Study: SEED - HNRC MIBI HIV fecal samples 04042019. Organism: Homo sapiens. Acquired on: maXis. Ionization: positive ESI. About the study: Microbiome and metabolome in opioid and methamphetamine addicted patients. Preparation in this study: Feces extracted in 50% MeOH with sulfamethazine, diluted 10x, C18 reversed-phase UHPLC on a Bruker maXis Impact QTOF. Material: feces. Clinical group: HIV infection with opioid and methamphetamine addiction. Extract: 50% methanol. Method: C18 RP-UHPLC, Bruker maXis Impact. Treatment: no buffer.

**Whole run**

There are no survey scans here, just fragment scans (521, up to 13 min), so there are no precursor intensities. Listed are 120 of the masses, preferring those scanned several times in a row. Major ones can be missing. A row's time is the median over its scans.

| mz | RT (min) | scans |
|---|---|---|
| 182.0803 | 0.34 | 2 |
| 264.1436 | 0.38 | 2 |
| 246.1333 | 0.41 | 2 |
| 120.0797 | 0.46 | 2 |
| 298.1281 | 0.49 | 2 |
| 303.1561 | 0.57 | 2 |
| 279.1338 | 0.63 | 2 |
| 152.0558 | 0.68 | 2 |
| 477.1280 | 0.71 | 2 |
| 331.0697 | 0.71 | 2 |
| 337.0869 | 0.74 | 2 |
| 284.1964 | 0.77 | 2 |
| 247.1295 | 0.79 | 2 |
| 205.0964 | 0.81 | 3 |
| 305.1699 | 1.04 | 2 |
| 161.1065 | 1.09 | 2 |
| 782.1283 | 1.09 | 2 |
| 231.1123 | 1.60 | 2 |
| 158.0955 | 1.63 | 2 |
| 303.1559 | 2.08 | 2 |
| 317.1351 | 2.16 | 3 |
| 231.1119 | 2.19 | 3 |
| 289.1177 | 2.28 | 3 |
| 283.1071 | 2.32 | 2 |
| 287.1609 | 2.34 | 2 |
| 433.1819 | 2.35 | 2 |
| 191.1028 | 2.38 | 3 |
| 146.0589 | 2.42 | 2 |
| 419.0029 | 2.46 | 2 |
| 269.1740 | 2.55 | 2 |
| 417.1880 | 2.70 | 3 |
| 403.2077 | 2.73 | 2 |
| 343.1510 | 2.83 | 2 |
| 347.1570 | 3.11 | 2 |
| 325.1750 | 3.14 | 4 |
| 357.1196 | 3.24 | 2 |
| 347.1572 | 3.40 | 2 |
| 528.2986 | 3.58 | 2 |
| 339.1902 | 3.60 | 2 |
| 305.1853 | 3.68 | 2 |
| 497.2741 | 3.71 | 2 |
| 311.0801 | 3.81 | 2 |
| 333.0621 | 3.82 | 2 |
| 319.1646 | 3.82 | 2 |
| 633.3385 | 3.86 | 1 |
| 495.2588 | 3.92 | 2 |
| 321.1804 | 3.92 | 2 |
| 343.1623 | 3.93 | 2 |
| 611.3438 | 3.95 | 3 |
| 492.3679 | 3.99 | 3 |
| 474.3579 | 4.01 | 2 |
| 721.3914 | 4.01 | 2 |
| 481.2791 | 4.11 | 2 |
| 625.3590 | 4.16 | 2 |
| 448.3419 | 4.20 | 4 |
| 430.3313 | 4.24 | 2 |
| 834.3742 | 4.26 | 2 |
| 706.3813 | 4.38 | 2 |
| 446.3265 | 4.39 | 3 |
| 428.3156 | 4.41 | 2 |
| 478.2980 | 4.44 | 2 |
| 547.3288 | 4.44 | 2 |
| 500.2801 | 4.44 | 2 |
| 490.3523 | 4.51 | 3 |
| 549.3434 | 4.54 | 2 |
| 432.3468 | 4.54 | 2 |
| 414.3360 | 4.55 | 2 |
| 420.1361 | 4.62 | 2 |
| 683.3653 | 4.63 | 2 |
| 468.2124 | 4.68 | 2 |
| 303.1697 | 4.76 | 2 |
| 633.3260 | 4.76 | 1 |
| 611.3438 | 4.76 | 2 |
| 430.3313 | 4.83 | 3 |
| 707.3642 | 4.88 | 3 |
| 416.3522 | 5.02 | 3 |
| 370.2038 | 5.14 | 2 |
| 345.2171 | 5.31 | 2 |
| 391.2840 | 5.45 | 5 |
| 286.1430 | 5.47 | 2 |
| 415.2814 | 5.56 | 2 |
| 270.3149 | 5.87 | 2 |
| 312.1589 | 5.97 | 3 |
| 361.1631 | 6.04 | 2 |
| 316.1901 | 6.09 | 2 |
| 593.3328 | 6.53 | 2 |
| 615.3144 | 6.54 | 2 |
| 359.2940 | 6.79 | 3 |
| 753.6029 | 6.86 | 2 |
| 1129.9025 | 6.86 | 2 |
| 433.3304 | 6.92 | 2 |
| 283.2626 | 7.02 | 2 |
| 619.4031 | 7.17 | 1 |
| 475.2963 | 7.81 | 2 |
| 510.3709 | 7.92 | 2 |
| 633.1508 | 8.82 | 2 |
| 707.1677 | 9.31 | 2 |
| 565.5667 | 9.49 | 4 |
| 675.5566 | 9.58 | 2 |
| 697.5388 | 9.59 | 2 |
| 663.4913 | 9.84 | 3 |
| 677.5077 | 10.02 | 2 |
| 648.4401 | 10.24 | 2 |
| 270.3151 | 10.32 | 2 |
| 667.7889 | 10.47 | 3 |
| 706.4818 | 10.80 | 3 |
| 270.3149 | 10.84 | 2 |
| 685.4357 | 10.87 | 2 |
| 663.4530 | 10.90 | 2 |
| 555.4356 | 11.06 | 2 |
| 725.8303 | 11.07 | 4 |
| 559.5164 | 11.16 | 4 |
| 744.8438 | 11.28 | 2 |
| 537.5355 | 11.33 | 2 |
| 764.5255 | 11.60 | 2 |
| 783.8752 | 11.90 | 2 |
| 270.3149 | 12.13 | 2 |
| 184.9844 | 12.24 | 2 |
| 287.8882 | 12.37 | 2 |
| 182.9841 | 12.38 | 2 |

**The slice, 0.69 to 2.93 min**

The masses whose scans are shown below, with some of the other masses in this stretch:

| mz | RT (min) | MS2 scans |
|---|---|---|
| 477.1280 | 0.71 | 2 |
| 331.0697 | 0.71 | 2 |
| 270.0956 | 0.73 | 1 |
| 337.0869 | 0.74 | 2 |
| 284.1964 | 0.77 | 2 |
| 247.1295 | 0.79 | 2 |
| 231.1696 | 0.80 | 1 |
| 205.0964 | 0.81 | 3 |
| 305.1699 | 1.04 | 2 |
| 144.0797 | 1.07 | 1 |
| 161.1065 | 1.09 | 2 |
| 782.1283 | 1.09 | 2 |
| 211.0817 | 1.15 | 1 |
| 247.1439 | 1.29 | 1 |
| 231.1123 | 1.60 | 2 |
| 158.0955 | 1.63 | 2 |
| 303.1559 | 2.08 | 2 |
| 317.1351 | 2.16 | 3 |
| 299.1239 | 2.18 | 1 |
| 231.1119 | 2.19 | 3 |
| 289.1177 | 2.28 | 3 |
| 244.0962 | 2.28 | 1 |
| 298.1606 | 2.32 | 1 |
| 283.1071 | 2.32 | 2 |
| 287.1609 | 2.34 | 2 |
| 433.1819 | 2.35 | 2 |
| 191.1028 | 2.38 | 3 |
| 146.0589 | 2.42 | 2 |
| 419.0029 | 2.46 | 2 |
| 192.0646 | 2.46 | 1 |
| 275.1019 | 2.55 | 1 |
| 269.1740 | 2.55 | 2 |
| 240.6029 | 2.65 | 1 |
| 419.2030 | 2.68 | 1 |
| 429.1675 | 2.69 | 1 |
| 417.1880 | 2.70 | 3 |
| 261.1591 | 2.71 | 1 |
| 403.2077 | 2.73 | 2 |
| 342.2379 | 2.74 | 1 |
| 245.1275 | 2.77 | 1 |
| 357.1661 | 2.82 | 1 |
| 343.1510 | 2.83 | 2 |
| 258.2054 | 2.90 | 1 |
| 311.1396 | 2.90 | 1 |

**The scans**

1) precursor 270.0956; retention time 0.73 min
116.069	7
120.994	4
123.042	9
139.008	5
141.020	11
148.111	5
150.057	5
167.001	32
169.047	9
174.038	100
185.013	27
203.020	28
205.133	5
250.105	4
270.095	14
Ion C11H13N5NaO2+, likely [M+Na]+ of C11H13N5O2; structure open. Class: Imidazopyrimidines. Another ion of the same compound would help confirm this.
Fragment ions: 116.069 C5H10NO2+ (loss of C6H3N4Na); 169.047 C7H6N4Na+ (loss of C4H7NO2); 174.038 C5H5N5NaO+ (loss of C6H8O); 270.095 precursor

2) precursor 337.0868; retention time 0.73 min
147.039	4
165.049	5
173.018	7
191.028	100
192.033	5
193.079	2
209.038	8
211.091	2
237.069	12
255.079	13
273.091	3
Losses from the precursor: C6H10O4 to 191.028. Tentative formulas, best first: C11H17N2O10+ 0.49. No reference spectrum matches.

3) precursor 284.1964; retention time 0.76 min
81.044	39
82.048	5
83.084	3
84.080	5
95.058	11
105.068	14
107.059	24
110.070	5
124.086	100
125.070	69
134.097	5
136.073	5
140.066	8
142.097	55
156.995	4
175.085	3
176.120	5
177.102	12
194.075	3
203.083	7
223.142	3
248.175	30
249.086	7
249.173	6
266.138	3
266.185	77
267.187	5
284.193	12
Ion C14H26N3O3+, likely [M+H]+ of C14H25N3O3; structure open.
Fragment ions: 81.044 C4H5N2+; 84.080 C5H10N+; 105.068 C8H9+ (loss of C6H17N3O3); 107.059 C6H7N2+ (loss of C8H19NO3); 110.070 C5H8N3+ (loss of C9H18O3); 124.086 C6H10N3+ (loss of C8H16O3); 125.070 C6H9N2O+ (loss of C8H17NO2); 136.073 C8H10NO+ (loss of C6H16N2O2); 142.097 C6H12N3O+ (loss of C8H14O2); 248.175 C14H22N3O+ (loss of 2 H2O); 266.185 C14H24N3O2+ (loss of H2O); 284.193 precursor
Structure candidates for C14H25N3O3 [M+H]+, most likely first: CCCCCC(O)CC(=O)NC(CO)Cc1cnc[nH]1 (in silico) 7%; CCC(O)CCCCC(=O)NC(CO)Cc1cnc[nH]1 (in silico) 3%; O=C(CCCCCCCO)NC(CO)Cc1cnc[nH]1 (in silico) 3%; not listed 87%

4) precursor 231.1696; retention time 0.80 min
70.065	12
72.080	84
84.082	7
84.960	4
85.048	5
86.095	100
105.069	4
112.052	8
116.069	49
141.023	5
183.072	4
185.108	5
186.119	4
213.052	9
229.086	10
Ion C11H23N2O3+, likely [M+H]+ of C11H22N2O3; structure open. Class: Carboxylic acids and derivatives.
Fragment ions: 70.065 C4H8N+ (loss of C7H15NO3); 72.080 C4H10N+ (loss of C7H13NO3); 84.082 C5H10N+ (loss of C6H13NO3); 86.095 C5H12N+ (loss of C6H11NO3); 105.069 C8H9+; 116.069 C5H10NO2+ (loss of C6H13NO)

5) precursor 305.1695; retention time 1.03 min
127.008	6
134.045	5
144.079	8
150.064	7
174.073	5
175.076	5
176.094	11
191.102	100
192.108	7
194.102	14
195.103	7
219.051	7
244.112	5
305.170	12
Best ion formula, uncertain: C14H21N6O2+.
Fragment ions: 134.045 C5H4N5+ (loss of C9H17NO2); 144.079 C10H10N+ (loss of C4H11N5O2); 191.102 C8H11N6+ (loss of C6H10O2); 194.102 C8H12N5O+ (loss of C6H9NO); 305.170 precursor
Structure candidates for C14H20N6O2 [M+H]+, most likely first: Nc1nc(NC2CC2)c2ncn(C3CC(O)C(CO)C3)c2n1 10%; Nc1nc(NC2CC2)c2ncn(C3CC(CO)CC3O)c2n1 4%; not listed 86%

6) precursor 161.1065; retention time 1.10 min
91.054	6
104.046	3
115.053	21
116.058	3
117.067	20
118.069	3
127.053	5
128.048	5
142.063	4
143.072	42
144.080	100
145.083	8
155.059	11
Composition C10H13N2+; not identified further. Class: Indoles and derivatives.
Fragment ions: 91.054 C7H7+ (loss of C3H6N2); 115.053 C9H7+ (loss of CH6N2); 144.080 C10H10N+ (loss of NH3)

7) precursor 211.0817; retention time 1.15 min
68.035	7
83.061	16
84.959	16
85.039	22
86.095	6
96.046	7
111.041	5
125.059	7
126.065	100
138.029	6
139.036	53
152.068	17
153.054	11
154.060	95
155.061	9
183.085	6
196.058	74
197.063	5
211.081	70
Level 2: 1,3,7-trimethyluric acid | C8H10N4O3 | [M+H]+ | c12c(=O)n(C)c(=O)n(C)c1nc(O)n2C. Class: Organoheterocyclic compounds / Imidazopyrimidines.
Fragment ions: 83.061 C4H7N2+ (loss of C4H4N2O3); 85.039 C3H5N2O+ (loss of C5H6N2O2); 126.065 C5H8N3O+ (loss of C3H3NO2); 138.029 C5H4N3O2+ (loss of C3H7NO); 154.060 C6H8N3O2+ (loss of C2H3NO); 183.085 C7H11N4O2+ (loss of CO); 211.081 precursor

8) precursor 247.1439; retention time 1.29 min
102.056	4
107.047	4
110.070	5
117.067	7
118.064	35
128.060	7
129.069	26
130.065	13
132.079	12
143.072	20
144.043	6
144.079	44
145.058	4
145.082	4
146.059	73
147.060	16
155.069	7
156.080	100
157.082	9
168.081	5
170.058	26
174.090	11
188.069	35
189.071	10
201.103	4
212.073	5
Composition C14H19N2O2+; not identified further.
Fragment ions: 107.047 C7H7O+ (loss of C7H12N2O); 118.064 C8H8N+ (loss of C6H11NO2); 129.069 C10H9+ (loss of C4H10N2O2); 130.065 C9H8N+ (loss of C5H11NO2); 132.079 C9H10N+ (loss of C5H9NO2); 144.043 C9H6NO+ (loss of C5H13NO); 144.079 C10H10N+ (loss of C4H9NO2); 146.059 C9H8NO+ (loss of C5H11NO); 156.080 C11H10N+ (loss of C3H9NO2); 168.081 C12H10N+; 170.058 C11H8NO+; 174.090 C11H12NO+ (loss of C3H7NO); 188.069 C11H10NO2+ (loss of C3H9N)

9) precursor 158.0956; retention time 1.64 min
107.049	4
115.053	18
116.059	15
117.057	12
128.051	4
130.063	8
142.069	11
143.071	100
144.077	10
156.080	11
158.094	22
Composition C11H12N+; not identified further. May be an in-source fragment.
Fragment ions: 115.053 C9H7+ (loss of C2H5N); 130.063 C9H8N+ (loss of C2H4); 158.094 precursor

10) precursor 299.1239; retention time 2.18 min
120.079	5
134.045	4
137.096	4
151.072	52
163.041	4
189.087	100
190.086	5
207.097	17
No formula scored well. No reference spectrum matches.

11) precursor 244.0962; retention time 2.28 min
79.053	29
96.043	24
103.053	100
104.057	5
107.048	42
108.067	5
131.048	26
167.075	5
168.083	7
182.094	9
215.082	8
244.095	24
Composition C14H14NO3+; not identified further.
Fragment ions: 79.053 C6H7+ (loss of C8H7NO3); 96.043 C5H6NO+ (loss of C9H8O2); 103.053 C8H7+ (loss of C6H7NO3); 107.048 C7H7O+ (loss of C7H7NO2); 131.048 C9H7O+ (loss of C5H7NO2); 182.094 C13H12N+ (loss of CH2O3); 244.095 precursor

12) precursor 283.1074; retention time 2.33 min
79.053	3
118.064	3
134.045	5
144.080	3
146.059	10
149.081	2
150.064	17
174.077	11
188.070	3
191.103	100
Best ion formula, uncertain: C16H15N2O3+. A better scan would help confirm this. Much of the strong signal is not assigned to this ion.

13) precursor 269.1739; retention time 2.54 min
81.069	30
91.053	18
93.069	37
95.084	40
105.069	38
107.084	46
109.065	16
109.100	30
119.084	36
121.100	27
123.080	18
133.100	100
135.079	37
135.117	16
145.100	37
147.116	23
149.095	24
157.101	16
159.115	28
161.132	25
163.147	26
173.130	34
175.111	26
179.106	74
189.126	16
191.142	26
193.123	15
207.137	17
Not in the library, but it fragments like artemisinin (CC1CCC2C(C)C(=O)OC3OC4(C)CCC1C32OO4) offset by -13.9793 = +H2 -O. (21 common, 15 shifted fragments) Ion C15H25O4+, neutral C15H24O4. The scaffold is a hypothesis.
Fragment ions: 91.053 C7H7+ (loss of C8H18O4); 93.069 C7H9+ (loss of C8H16O4); 95.084 C7H11+ (loss of C8H14O4); 105.069 C8H9+ (loss of C7H16O4); 107.084 C8H11+ (loss of C7H14O4); 109.065 C7H9O+ (loss of C8H16O3); 109.100 C8H13+ (loss of C7H12O4); 119.084 C9H11+ (loss of C6H14O4); 121.100 C9H13+ (loss of C6H12O4); 123.080 C8H11O+ (loss of C7H14O3); 133.100 C10H13+ (loss of C5H12O4); 135.079 C9H11O+ (loss of C6H14O3); 135.117 C10H15+ (loss of C5H10O4); 145.100 C11H13+; 147.116 C11H15+ (loss of C4H10O4); 149.095 C10H13O+ (loss of C5H12O3); 159.115 C12H15+; 163.147 C12H19+ (loss of C3H6O4); 173.130 C13H17+; 175.111 C12H15O+; 179.106 C11H15O2+ (loss of C4H10O2); 191.142 C13H19O+ (loss of C2H6O3); 193.123 C12H17O2+ (loss of C3H8O2)

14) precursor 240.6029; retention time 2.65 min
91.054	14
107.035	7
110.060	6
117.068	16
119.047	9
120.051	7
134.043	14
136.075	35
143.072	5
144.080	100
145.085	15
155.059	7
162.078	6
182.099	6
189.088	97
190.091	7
No formula scored well. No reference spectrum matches.

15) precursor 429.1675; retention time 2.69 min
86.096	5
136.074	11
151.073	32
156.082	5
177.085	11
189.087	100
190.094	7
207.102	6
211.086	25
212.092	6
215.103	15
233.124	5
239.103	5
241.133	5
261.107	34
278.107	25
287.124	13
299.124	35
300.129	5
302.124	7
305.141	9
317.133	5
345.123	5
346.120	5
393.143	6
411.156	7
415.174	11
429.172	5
By mass alone: 86.096 C5H12N+. No formula scored well. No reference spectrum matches.

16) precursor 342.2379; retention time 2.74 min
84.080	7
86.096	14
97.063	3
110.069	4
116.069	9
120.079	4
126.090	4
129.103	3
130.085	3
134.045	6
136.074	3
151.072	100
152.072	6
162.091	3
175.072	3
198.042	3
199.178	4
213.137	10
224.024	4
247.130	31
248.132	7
Ion C17H32N3O4+, likely [M+H]+ of C17H31N3O4; structure open.
Fragment ions: 84.080 C5H10N+; 86.096 C5H12N+; 116.069 C5H10NO2+; 120.079 C8H10N+; 134.045 C4H8NO4+; 151.072 C4H11N2O4+ (loss of C13H21N); 199.178 C11H23N2O+ (loss of C6H9NO3); 213.137 C14H17N2+

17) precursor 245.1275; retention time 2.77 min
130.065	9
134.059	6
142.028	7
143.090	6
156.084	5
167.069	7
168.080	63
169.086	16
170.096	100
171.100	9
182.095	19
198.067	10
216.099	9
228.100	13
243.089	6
Composition C14H17N2O2+; not identified further.
Fragment ions: 130.065 C9H8N+ (loss of C5H9NO2); 134.059 C8H8NO+ (loss of C6H9NO); 168.080 C12H10N+ (loss of C2H7NO2); 170.096 C12H12N+ (loss of C2H5NO2); 182.095 C13H12N+ (loss of CH5NO2); 216.099 C13H14NO2+ (loss of CH3N); 228.100 C14H14NO2+ (loss of NH3)

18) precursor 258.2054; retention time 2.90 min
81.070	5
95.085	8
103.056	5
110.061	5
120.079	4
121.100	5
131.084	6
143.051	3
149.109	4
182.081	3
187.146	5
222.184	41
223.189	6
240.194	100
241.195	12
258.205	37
Ion C14H28NO3+, likely [M+H]+ of C14H27NO3; structure open.
Fragment ions: 81.070 C6H9+ (loss of C8H19NO3); 95.085 C7H11+ (loss of C7H17NO3); 110.061 C6H8NO+; 121.100 C9H13+; 131.084 C10H11+; 187.146 C14H19+; 222.184 C14H24NO+ (loss of 2 H2O); 240.194 C14H26NO2+ (loss of H2O); 258.205 precursor
Structure candidates for C14H27NO3 [M+H]+, most likely first: CC1NC(CCCCCCCC(=O)O)CCC1O 21%; not listed 79%

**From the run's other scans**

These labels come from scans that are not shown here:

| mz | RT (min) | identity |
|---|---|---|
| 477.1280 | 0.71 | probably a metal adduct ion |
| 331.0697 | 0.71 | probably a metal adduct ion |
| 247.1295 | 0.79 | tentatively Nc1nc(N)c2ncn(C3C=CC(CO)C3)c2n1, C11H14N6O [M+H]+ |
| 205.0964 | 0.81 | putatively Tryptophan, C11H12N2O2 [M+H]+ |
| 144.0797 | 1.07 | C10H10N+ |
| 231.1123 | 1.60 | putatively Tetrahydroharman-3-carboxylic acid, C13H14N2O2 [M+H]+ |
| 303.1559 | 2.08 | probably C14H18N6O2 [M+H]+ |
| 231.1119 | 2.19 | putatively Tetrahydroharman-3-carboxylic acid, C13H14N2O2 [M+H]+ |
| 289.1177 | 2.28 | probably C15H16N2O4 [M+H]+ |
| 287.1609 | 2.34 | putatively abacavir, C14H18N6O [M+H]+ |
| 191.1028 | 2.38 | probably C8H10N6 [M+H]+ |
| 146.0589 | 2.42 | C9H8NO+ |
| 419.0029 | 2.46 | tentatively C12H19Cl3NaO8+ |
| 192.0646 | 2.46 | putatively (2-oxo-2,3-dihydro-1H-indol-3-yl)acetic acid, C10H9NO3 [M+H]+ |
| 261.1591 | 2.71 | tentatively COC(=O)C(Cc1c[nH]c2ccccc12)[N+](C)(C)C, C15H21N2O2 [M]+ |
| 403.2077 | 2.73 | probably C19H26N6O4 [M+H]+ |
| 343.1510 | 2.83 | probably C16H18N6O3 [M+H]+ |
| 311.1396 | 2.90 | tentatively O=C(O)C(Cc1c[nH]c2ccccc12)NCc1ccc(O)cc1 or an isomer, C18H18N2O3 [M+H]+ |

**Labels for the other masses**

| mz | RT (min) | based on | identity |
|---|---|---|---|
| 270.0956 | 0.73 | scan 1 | probably C11H13N5O2 [M+Na]+ |
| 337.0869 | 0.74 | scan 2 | unlabelled |
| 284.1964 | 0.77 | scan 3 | probably C14H25N3O3 [M+H]+ |
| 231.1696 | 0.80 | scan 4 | probably C11H22N2O3 [M+H]+ |
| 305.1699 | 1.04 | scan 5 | tentatively C14H21N6O2+ |
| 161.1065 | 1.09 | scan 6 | C10H13N2+ |
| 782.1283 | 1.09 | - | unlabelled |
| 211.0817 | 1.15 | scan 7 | putatively 1,3,7-trimethyluric acid, C8H10N4O3 [M+H]+ |
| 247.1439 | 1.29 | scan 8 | C14H19N2O2+ |
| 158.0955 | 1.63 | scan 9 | C11H12N+ |
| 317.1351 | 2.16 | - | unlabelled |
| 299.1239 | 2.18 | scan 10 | unlabelled |
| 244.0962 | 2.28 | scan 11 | C14H14NO3+ |
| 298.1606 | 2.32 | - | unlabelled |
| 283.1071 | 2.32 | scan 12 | tentatively C16H15N2O3+ (the spectrum may be mixed) |
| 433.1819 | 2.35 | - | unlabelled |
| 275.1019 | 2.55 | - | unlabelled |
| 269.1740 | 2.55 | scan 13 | C15H25O4+ |
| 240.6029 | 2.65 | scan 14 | unlabelled |
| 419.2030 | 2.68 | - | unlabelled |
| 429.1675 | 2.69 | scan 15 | unlabelled |
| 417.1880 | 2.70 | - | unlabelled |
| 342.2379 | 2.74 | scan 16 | probably C17H31N3O4 [M+H]+ |
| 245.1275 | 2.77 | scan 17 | C14H17N2O2+ |
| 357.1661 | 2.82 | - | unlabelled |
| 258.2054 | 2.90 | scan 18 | probably C14H27NO3 [M+H]+ |